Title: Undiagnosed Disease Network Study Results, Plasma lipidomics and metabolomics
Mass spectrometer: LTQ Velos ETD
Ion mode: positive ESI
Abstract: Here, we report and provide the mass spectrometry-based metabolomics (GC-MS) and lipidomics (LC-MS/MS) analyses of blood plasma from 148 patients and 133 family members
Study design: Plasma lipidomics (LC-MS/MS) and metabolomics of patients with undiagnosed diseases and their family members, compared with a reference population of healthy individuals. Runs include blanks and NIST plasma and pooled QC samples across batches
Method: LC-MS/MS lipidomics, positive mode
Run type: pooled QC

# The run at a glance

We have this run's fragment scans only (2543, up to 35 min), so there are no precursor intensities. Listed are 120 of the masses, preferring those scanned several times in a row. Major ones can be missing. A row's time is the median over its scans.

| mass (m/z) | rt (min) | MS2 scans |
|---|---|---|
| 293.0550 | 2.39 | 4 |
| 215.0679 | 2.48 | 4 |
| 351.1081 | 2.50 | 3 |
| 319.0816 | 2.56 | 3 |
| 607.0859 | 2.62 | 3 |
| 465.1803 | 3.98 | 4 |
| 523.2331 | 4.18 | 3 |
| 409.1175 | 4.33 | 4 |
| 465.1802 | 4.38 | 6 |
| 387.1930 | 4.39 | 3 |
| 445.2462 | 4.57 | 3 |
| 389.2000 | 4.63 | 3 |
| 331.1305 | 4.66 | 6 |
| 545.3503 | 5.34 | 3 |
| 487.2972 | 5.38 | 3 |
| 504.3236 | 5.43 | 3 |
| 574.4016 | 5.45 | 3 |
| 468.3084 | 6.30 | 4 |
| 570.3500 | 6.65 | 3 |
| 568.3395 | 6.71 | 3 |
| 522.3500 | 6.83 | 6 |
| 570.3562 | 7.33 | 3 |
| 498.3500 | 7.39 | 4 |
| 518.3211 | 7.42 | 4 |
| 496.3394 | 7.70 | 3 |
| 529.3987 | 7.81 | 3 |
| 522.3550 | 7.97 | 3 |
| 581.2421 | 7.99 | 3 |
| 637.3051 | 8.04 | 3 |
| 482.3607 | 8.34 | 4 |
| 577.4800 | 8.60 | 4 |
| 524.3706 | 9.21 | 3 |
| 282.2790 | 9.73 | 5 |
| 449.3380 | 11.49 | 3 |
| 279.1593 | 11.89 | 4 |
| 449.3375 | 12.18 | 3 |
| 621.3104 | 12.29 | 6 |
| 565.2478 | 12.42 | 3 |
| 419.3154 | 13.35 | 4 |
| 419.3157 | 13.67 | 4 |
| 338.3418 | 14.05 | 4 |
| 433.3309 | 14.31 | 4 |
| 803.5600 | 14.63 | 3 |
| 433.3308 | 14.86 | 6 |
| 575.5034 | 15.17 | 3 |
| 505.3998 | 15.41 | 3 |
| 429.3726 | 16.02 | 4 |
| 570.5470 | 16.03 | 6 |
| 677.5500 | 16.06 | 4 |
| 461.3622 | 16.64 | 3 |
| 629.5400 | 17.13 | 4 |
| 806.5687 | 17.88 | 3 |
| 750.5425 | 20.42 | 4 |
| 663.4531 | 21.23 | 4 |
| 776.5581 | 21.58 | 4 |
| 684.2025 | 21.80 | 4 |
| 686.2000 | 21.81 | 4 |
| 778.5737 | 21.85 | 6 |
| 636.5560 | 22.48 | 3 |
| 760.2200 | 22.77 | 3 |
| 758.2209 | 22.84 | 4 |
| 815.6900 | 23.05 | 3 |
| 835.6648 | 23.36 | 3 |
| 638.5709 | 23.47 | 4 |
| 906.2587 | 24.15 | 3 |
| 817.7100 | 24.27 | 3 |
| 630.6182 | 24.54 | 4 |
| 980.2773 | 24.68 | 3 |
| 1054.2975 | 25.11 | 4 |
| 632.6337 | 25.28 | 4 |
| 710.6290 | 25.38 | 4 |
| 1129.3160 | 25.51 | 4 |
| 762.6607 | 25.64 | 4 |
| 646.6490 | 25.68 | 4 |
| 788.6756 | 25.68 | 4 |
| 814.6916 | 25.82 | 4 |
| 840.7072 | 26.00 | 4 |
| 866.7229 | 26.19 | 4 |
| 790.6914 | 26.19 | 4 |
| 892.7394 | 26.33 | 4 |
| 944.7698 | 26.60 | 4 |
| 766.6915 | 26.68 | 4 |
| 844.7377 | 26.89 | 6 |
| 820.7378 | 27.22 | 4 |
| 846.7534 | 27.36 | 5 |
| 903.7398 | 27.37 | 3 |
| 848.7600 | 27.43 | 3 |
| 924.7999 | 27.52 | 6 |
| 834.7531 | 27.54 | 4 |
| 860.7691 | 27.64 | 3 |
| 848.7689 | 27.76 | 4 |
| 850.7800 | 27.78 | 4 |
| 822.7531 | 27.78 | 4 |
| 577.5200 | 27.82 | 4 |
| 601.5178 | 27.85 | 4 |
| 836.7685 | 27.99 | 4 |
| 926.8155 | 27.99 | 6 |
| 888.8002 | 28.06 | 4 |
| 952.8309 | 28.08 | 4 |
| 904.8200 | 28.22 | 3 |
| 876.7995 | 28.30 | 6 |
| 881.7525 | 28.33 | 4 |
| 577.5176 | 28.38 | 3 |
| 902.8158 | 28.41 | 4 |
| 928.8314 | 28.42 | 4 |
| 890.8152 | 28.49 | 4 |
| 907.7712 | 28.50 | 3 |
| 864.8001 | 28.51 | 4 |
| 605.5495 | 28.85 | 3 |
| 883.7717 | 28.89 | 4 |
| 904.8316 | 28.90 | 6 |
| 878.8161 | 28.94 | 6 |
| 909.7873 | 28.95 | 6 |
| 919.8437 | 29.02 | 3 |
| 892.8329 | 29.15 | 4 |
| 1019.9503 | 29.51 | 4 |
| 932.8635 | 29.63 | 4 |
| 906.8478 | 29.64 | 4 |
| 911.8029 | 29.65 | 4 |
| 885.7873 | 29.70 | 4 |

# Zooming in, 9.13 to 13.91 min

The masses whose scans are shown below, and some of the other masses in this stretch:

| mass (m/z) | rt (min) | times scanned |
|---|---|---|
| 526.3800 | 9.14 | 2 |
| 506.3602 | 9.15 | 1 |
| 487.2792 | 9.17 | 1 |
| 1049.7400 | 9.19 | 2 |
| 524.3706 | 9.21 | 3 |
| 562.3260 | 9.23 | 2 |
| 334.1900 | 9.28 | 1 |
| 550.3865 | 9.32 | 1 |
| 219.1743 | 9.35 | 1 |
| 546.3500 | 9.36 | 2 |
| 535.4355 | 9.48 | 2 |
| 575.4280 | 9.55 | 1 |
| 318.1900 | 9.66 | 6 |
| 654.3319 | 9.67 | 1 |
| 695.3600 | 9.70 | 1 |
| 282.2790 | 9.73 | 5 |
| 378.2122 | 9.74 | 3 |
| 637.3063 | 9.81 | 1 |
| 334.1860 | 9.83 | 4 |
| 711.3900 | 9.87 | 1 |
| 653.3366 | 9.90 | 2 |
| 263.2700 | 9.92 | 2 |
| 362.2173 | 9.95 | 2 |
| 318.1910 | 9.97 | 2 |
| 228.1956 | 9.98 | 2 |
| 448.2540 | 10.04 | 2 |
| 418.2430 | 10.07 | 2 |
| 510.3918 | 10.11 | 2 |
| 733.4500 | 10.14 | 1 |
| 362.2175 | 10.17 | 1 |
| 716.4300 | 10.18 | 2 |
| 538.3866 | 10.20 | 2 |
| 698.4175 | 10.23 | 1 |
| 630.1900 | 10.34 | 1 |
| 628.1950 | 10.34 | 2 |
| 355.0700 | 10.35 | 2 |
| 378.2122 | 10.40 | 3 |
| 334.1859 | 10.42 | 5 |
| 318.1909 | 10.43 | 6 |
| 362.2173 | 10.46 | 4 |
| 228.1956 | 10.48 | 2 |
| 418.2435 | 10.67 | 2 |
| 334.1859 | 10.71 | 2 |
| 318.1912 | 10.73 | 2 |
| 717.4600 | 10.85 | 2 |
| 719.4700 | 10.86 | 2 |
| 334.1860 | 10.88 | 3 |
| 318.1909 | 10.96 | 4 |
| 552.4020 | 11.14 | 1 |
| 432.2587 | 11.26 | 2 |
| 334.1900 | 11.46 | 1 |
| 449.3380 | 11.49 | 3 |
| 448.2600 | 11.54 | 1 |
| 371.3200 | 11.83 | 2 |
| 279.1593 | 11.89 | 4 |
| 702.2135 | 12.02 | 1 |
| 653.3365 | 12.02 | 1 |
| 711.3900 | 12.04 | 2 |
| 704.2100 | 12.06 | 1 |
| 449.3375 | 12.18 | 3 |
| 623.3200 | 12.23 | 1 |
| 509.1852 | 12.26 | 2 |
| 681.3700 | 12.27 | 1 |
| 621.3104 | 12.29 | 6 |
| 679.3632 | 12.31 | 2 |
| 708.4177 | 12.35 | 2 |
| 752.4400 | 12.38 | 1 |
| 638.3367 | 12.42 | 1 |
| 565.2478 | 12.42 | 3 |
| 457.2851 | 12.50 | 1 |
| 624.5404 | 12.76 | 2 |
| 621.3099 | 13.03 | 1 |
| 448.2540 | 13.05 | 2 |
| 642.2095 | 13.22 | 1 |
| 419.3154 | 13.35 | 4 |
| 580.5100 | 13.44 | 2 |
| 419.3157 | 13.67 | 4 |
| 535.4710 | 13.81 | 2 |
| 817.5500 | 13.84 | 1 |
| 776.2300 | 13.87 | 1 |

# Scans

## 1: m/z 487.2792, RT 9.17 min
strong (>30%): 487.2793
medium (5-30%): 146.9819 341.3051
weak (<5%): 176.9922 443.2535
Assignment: Likely formula C23H45O7P ([M+Na]+, ion C23H45NaO7P+). (p = 0.90). Likely class: Glycerophospholipids.
Possible structures for C23H45O7P [M+Na]+ (probability): 19% CCCCCCCCCCCCCCCCCC(=O)OCC(O)COP1(=O)OCCO1 (in silico); 81% something else
Assigned peaks: 487.2793 = C23H45NaO7P+ precursor; 443.2535 = C21H41NaO6P+ (loss of C2H4O); 341.3051 = C21H41O3+; 146.9819 = C2H5NaO4P+

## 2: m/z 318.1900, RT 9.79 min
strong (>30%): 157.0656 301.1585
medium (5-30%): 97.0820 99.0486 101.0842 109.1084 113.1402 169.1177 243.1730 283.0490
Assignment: Composition C15H28NO6+; not identified further. This scan alone may not settle the call. Much of the strong signal is not assigned to this ion.

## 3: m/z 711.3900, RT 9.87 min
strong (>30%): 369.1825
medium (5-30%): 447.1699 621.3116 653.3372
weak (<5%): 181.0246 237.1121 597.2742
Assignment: Candidate ion formulas, none certain: C32H59N2O15+ 0.23. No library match.

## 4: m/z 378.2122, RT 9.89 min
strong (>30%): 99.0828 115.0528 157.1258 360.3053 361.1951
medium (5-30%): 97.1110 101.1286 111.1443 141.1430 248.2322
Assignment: Best ion formula, uncertain: C17H32NO8+. This scan alone may not settle the call.

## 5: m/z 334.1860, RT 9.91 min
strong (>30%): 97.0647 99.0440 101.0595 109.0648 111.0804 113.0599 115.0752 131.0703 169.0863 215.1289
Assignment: Best ion formula, uncertain: C15H28NO7+. The call may need more than this one scan. (p = 0.80).
Assigned peaks: 169.0863 = C9H13O3+; 131.0703 = C6H11O3+; 115.0752 = C6H11O2+; 113.0599 = C6H9O2+; 111.0804 = C7H11O+; 109.0648 = C7H9O+; 101.0595 = C5H9O2+; 99.0440 = C5H7O2+; 97.0647 = C6H9O+

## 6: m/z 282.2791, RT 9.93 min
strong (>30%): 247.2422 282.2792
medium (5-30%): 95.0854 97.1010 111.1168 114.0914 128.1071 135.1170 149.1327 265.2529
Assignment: A weak lead: FA 18:1 amide, C18H35NO, [M+H]+. (p = 0.53).
Assigned peaks: 282.2792 = C18H36NO+ precursor; 265.2529 = C18H33O+ (loss of NH3); 247.2422 = C18H31+ (loss of H2O + NH3); 149.1327 = C11H17+; 135.1170 = C10H15+; 128.1071 = C7H14NO+; 114.0914 = C6H12NO+; 111.1168 = C8H15+; 97.1010 = C7H13+; 95.0854 = C7H11+

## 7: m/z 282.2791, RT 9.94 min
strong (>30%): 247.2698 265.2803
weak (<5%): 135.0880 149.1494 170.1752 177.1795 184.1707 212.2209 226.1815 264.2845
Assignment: Best ion formula, uncertain: C18H36NO+. Much of the strong signal is not assigned to this ion.

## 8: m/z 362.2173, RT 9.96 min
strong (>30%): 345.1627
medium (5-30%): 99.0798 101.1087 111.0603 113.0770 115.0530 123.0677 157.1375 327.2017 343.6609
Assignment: Composition C17H32NO7+; not identified further. This scan alone may not settle the call.

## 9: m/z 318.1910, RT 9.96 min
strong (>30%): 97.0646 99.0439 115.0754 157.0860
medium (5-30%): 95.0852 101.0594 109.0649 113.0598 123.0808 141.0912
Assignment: Likely formula C15H24O6 ([M+NH4]+, ion C15H28NO6+). (p = 0.87).
Possible structures for C15H24O6 [M+NH4]+ (probability): 11% CC=COC1C(C2COC(C)(C)O2)OC2OC(C)(C)OC21; 89% something else
Assigned peaks: 157.0860 = C8H13O3+; 141.0912 = C8H13O2+; 123.0808 = C8H11O+; 115.0754 = C6H11O2+; 113.0598 = C6H9O2+; 109.0649 = C7H9O+; 101.0594 = C5H9O2+; 99.0439 = C5H7O2+; 97.0646 = C6H9O+; 95.0852 = C7H11+

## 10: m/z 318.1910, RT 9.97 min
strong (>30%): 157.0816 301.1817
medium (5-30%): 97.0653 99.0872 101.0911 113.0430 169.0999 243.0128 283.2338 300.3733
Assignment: Composition C15H28NO6+; not identified further. This scan alone may not settle the call. Much of the strong signal is not assigned to this ion.

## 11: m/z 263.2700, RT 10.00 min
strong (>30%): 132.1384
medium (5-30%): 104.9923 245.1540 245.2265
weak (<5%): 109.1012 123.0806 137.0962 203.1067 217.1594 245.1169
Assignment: Best ion formula, uncertain: C14H35N2O2+. (p = 0.74).
Assigned peaks: 132.1384 = C7H18NO+; 109.1012 = C8H13+

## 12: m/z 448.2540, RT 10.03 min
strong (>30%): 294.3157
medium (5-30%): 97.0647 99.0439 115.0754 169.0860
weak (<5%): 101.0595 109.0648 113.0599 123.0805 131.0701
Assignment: Low-mass fragments fit 115.0754 C6H11O2+, 99.0439 C5H7O2+, 97.0647 C6H9O+. Formula: undetermined. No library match.

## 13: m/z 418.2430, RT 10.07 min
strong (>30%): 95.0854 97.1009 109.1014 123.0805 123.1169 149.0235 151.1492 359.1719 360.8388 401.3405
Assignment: Low-mass fragments fit 123.1169 C9H15+, 123.0805 C8H11O+, 109.1014 C8H13+, 97.1009 C7H13+, 95.0854 C7H11+. Formula: undetermined. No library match.

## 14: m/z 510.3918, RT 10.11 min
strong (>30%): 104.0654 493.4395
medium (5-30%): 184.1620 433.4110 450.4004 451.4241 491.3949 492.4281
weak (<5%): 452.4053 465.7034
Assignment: Best ion formula, uncertain: C26H57NO6P+. This scan alone may not settle the call.

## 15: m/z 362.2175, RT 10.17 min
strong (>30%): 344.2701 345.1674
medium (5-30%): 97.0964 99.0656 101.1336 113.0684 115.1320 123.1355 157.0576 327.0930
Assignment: Best ion formula, uncertain: C17H32NO7+. This scan alone may not settle the call.

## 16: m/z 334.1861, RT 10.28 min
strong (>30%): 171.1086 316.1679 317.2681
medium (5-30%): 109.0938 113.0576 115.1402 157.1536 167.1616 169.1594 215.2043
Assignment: Low-mass fragments fit 169.1594 C11H21O+. Formula: undetermined. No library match.

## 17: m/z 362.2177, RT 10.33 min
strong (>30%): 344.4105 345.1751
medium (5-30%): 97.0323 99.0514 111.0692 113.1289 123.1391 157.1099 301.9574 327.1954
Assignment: Best ion formula, uncertain: C17H32NO7+. This scan alone may not settle the call.

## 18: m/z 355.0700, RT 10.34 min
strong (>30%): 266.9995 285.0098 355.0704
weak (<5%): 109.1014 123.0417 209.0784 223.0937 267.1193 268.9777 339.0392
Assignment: Reads as siloxane background ion. (p = 0.95)

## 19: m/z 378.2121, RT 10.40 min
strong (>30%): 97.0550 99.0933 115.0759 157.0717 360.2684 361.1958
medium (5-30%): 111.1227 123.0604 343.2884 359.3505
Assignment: Low-mass fragments fit 115.0759 C6H11O2+. Formula: undetermined. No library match.

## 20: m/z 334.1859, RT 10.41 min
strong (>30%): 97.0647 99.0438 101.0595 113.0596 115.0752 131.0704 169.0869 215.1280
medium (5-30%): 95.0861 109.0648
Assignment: Best ion formula, uncertain: C15H28NO7+. The call may need more than this one scan. (p = 0.79).
Assigned peaks: 215.1280 = C11H19O4+; 169.0869 = C9H13O3+; 131.0704 = C6H11O3+; 115.0752 = C6H11O2+; 113.0596 = C6H9O2+; 109.0648 = C7H9O+; 101.0595 = C5H9O2+; 99.0438 = C5H7O2+; 97.0647 = C6H9O+; 95.0861 = C7H11+

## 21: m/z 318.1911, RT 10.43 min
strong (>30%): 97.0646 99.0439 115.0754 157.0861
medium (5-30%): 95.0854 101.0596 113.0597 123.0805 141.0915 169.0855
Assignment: Likely formula C15H24O6 ([M+NH4]+, ion C15H28NO6+). (p = 0.87).
Possible structures for C15H24O6 [M+NH4]+ (probability): 11% CC=COC1C(C2COC(C)(C)O2)OC2OC(C)(C)OC21; 89% something else
Assigned peaks: 169.0855 = C9H13O3+; 157.0861 = C8H13O3+; 141.0915 = C8H13O2+; 123.0805 = C8H11O+; 115.0754 = C6H11O2+; 113.0597 = C6H9O2+; 101.0596 = C5H9O2+; 99.0439 = C5H7O2+; 97.0646 = C6H9O+; 95.0854 = C7H11+

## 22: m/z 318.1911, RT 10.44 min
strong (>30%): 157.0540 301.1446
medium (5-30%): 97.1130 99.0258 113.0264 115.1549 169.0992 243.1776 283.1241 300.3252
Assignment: Composition C15H28NO6+; not identified further. This scan alone may not settle the call. Much of the strong signal is not assigned to this ion.

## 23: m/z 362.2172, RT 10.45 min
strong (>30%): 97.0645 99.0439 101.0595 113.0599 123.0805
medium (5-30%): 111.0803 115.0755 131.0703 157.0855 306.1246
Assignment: Likely formula C17H28O7 ([M+NH4]+, ion C17H32NO7+). (p = 0.78).
Assigned peaks: 157.0855 = C8H13O3+; 131.0703 = C6H11O3+; 123.0805 = C8H11O+; 115.0755 = C6H11O2+; 113.0599 = C6H9O2+; 111.0803 = C7H11O+; 101.0595 = C5H9O2+; 99.0439 = C5H7O2+; 97.0645 = C6H9O+

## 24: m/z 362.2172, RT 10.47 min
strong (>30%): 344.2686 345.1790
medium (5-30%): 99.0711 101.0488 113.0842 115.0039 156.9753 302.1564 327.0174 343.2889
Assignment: Composition C17H32NO7+; not identified further. This scan alone may not settle the call.

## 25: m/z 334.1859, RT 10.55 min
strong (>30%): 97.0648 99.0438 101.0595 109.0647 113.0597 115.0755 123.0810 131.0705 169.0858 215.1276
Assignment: Best ion formula, uncertain: C15H28NO7+. The call may need more than this one scan. (p = 0.81).
Assigned peaks: 215.1276 = C11H19O4+; 169.0858 = C9H13O3+; 131.0705 = C6H11O3+; 123.0810 = C8H11O+; 115.0755 = C6H11O2+; 113.0597 = C6H9O2+; 109.0647 = C7H9O+; 101.0595 = C5H9O2+; 99.0438 = C5H7O2+; 97.0648 = C6H9O+

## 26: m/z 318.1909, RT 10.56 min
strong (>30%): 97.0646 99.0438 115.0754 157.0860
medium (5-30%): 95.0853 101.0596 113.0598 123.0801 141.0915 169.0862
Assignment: Likely formula C15H24O6 ([M+NH4]+, ion C15H28NO6+). (p = 0.87).
Possible structures for C15H24O6 [M+NH4]+ (probability): 11% CC=COC1C(C2COC(C)(C)O2)OC2OC(C)(C)OC21; 89% something else
Assigned peaks: 169.0862 = C9H13O3+; 157.0860 = C8H13O3+; 141.0915 = C8H13O2+; 123.0801 = C8H11O+; 115.0754 = C6H11O2+; 113.0598 = C6H9O2+; 101.0596 = C5H9O2+; 99.0438 = C5H7O2+; 97.0646 = C6H9O+; 95.0853 = C7H11+

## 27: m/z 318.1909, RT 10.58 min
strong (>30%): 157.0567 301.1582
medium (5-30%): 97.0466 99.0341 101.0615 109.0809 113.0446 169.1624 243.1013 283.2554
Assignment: Composition C15H28NO6+; not identified further. This scan alone may not settle the call. Much of the strong signal is not assigned to this ion.

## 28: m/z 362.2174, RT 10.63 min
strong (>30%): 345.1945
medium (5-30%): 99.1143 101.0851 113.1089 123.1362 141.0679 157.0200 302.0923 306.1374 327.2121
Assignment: Composition C17H32NO7+; not identified further. This scan alone may not settle the call.

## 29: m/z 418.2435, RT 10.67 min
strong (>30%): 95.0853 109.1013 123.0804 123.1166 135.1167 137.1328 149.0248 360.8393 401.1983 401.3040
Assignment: Low-mass fragments fit 137.1328 C10H17+, 135.1167 C10H15+, 123.1166 C9H15+, 123.0804 C8H11O+, 109.1013 C8H13+, 95.0853 C7H11+. Formula: undetermined. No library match.

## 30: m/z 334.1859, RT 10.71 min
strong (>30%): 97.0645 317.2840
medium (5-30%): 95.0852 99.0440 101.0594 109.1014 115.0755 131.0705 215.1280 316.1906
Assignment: Best ion formula, uncertain: C15H28NO7+. The call may need more than this one scan. (p = 0.80).
Assigned peaks: 215.1280 = C11H19O4+; 131.0705 = C6H11O3+; 115.0755 = C6H11O2+; 109.1014 = C8H13+; 101.0594 = C5H9O2+; 99.0440 = C5H7O2+; 97.0645 = C6H9O+; 95.0852 = C7H11+

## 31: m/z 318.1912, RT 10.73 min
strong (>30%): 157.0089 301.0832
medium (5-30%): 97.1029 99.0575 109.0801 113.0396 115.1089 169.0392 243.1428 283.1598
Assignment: Composition C15H28NO6+; not identified further. This scan alone may not settle the call. Much of the strong signal is not assigned to this ion.

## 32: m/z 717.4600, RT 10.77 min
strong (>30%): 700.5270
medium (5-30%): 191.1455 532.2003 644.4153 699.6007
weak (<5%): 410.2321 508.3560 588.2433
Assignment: Best ion formula, uncertain: C42H61N4O6+. This scan alone may not settle the call. Much of the strong signal is not assigned to this ion.

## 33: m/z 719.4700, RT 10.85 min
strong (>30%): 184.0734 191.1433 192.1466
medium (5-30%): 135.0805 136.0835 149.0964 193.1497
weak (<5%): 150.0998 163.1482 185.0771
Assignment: Low-mass fragments fit 149.0964 C10H13O+, 135.0805 C9H11O+. Formula: undetermined. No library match.

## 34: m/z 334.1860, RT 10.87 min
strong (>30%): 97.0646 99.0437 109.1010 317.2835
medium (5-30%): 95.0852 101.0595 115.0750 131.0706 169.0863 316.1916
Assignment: Best ion formula, uncertain: C15H28NO7+. The call may need more than this one scan. (p = 0.73).
Assigned peaks: 169.0863 = C9H13O3+; 131.0706 = C6H11O3+; 115.0750 = C6H11O2+; 109.1010 = C8H13+; 101.0595 = C5H9O2+; 99.0437 = C5H7O2+; 97.0646 = C6H9O+; 95.0852 = C7H11+

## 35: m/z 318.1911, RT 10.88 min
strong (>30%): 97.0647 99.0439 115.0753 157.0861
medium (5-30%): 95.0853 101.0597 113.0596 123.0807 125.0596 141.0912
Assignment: Likely formula C15H24O6 ([M+NH4]+, ion C15H28NO6+). (p = 0.87).
Possible structures for C15H24O6 [M+NH4]+ (probability): 11% CC=COC1C(C2COC(C)(C)O2)OC2OC(C)(C)OC21; 89% something else
Assigned peaks: 157.0861 = C8H13O3+; 141.0912 = C8H13O2+; 125.0596 = C7H9O2+; 123.0807 = C8H11O+; 115.0753 = C6H11O2+; 113.0596 = C6H9O2+; 101.0597 = C5H9O2+; 99.0439 = C5H7O2+; 97.0647 = C6H9O+; 95.0853 = C7H11+

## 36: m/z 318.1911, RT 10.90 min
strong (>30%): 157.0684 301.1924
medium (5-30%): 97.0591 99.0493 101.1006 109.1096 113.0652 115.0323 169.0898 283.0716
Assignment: Composition C15H28NO6+; not identified further. This scan alone may not settle the call. Much of the strong signal is not assigned to this ion.

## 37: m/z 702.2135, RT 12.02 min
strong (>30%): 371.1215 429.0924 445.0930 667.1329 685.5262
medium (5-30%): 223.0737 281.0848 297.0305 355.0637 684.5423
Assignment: Reads as siloxane background ion. This scan alone may not settle the call. (p = 0.93)

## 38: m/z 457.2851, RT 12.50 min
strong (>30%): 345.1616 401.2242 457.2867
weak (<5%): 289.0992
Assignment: Likely formula C28H41O3P ([M+H]+, ion C28H42O3P+). (p = 0.71).
Possible structures for C28H41O3P [M+H]+ (probability): 27% CC(C)(C)c1cc(C(C)(C)C)c2op(O)oc3c(C(C)(C)C)cc(C(C)(C)C)cc3c2c1; 73% something else
Assigned peaks: 457.2867 = C28H42O3P+ precursor; 401.2242 = C24H34O3P+ (loss of C4H8); 345.1616 = C20H26O3P+

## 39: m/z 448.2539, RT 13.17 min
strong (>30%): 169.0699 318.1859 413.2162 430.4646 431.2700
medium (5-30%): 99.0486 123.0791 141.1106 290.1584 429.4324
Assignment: Losses from the precursor: H2O + NH3 to 413.2162. Formula: undetermined. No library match.

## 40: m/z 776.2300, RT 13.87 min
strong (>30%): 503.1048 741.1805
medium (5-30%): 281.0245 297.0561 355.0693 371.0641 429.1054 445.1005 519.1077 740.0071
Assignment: Reads as siloxane background ion. This scan alone may not settle the call. (p = 0.93)

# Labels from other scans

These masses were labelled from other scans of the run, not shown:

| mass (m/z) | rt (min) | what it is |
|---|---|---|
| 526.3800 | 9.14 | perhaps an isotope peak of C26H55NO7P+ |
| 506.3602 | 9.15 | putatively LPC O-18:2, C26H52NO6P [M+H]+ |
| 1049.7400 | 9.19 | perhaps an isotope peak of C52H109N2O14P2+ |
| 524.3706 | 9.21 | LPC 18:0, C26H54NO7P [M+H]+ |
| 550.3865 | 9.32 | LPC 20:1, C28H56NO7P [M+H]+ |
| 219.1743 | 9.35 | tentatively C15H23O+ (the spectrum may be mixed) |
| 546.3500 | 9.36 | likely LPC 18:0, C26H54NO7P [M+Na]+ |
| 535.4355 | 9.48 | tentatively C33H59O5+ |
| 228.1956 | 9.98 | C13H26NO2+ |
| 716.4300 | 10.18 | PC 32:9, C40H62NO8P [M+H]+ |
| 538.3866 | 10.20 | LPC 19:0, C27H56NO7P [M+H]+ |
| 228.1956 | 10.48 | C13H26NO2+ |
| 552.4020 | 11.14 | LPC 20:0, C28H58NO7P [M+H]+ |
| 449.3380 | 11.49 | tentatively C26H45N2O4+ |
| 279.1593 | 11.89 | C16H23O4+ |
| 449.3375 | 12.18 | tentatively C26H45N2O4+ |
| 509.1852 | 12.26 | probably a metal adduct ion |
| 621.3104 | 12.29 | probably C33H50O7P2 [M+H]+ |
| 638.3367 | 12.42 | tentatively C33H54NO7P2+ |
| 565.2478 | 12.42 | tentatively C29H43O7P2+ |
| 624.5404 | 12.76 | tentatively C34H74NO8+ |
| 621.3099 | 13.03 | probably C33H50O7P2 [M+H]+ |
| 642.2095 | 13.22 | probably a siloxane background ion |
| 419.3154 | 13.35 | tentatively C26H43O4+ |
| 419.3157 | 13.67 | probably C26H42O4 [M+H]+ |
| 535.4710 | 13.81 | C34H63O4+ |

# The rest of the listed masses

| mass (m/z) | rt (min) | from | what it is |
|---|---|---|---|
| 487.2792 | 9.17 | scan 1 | probably C23H45O7P [M+Na]+ |
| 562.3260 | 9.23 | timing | probably [M+K]+ of the molecule that gives 524.3706 (LPC 18:0) |
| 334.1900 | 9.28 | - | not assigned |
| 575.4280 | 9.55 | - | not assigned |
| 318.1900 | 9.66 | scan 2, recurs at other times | probably C15H28NO6+ (the spectrum may be mixed) (perhaps background, or a peak's tail) |
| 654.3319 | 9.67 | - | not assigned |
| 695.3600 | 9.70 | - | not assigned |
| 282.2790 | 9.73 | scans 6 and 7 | tentatively FA 18:1 amide, C18H35NO [M+H]+, usually a lab contaminant |
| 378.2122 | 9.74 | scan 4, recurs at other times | tentatively C17H32NO8+ (perhaps background, or a peak's tail) |
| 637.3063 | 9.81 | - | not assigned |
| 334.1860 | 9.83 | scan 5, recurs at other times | tentatively C15H28NO7+ (perhaps background, or a peak's tail) |
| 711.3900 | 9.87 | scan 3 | not assigned |
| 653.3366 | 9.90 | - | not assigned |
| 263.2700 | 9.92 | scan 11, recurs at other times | tentatively C14H35N2O2+ (perhaps background, or a peak's tail) |
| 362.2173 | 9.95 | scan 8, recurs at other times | probably C17H32NO7+ (perhaps background, or a peak's tail) |
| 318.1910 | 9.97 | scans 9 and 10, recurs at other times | probably C15H24O6 [M+NH4]+ (perhaps background, or a peak's tail) |
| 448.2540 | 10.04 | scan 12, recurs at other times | not assigned (perhaps background, or a peak's tail) |
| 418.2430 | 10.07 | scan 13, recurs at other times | not assigned (perhaps background, or a peak's tail) |
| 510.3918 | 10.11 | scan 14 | tentatively C26H57NO6P+ |
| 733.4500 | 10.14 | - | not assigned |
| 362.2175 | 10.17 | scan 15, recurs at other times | tentatively C17H32NO7+ (perhaps background, or a peak's tail) |
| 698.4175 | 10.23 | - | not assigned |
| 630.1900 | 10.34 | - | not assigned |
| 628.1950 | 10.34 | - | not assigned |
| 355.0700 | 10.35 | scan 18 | probably a siloxane background ion |
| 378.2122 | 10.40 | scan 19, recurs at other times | not assigned (perhaps background, or a peak's tail) |
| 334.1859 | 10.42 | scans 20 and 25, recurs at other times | tentatively C15H28NO7+ (perhaps background, or a peak's tail) |
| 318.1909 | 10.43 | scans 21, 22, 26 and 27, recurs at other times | probably C15H24O6 [M+NH4]+ (perhaps background, or a peak's tail) |
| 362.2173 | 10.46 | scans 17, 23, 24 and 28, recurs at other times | probably C17H28O7 [M+NH4]+ (perhaps background, or a peak's tail) |
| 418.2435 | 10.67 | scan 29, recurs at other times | not assigned (perhaps background, or a peak's tail) |
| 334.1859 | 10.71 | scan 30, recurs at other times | tentatively C15H28NO7+ (perhaps background, or a peak's tail) |
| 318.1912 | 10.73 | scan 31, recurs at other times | probably C15H28NO6+ (the spectrum may be mixed) (perhaps background, or a peak's tail) |
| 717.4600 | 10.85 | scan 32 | tentatively C42H61N4O6+ (the spectrum may be mixed) |
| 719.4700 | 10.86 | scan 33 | not assigned |
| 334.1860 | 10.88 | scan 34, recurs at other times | tentatively C15H28NO7+ (perhaps background, or a peak's tail) |
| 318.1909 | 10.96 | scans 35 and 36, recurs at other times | probably C15H24O6 [M+NH4]+ (perhaps background, or a peak's tail) |
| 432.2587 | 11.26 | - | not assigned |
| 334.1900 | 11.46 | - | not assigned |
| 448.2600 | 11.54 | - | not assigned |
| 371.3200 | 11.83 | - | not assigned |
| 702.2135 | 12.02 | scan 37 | probably a siloxane background ion |
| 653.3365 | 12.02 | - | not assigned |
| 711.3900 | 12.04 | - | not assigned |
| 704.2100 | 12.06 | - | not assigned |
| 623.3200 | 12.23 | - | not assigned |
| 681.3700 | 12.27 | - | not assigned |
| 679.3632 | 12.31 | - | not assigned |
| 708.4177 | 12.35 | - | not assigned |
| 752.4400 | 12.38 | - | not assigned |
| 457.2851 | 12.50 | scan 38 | probably C28H41O3P [M+H]+ |
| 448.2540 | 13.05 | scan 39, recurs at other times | not assigned (perhaps background, or a peak's tail) |
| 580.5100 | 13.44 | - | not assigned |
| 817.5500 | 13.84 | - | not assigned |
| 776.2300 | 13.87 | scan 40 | probably a siloxane background ion |

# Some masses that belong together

- At 9.21 min, 2 masses probably come from one molecule, LPC 18:0 (C26H54NO7P): 524.3706 [M+H]+ and 562.3260 [M+K]+.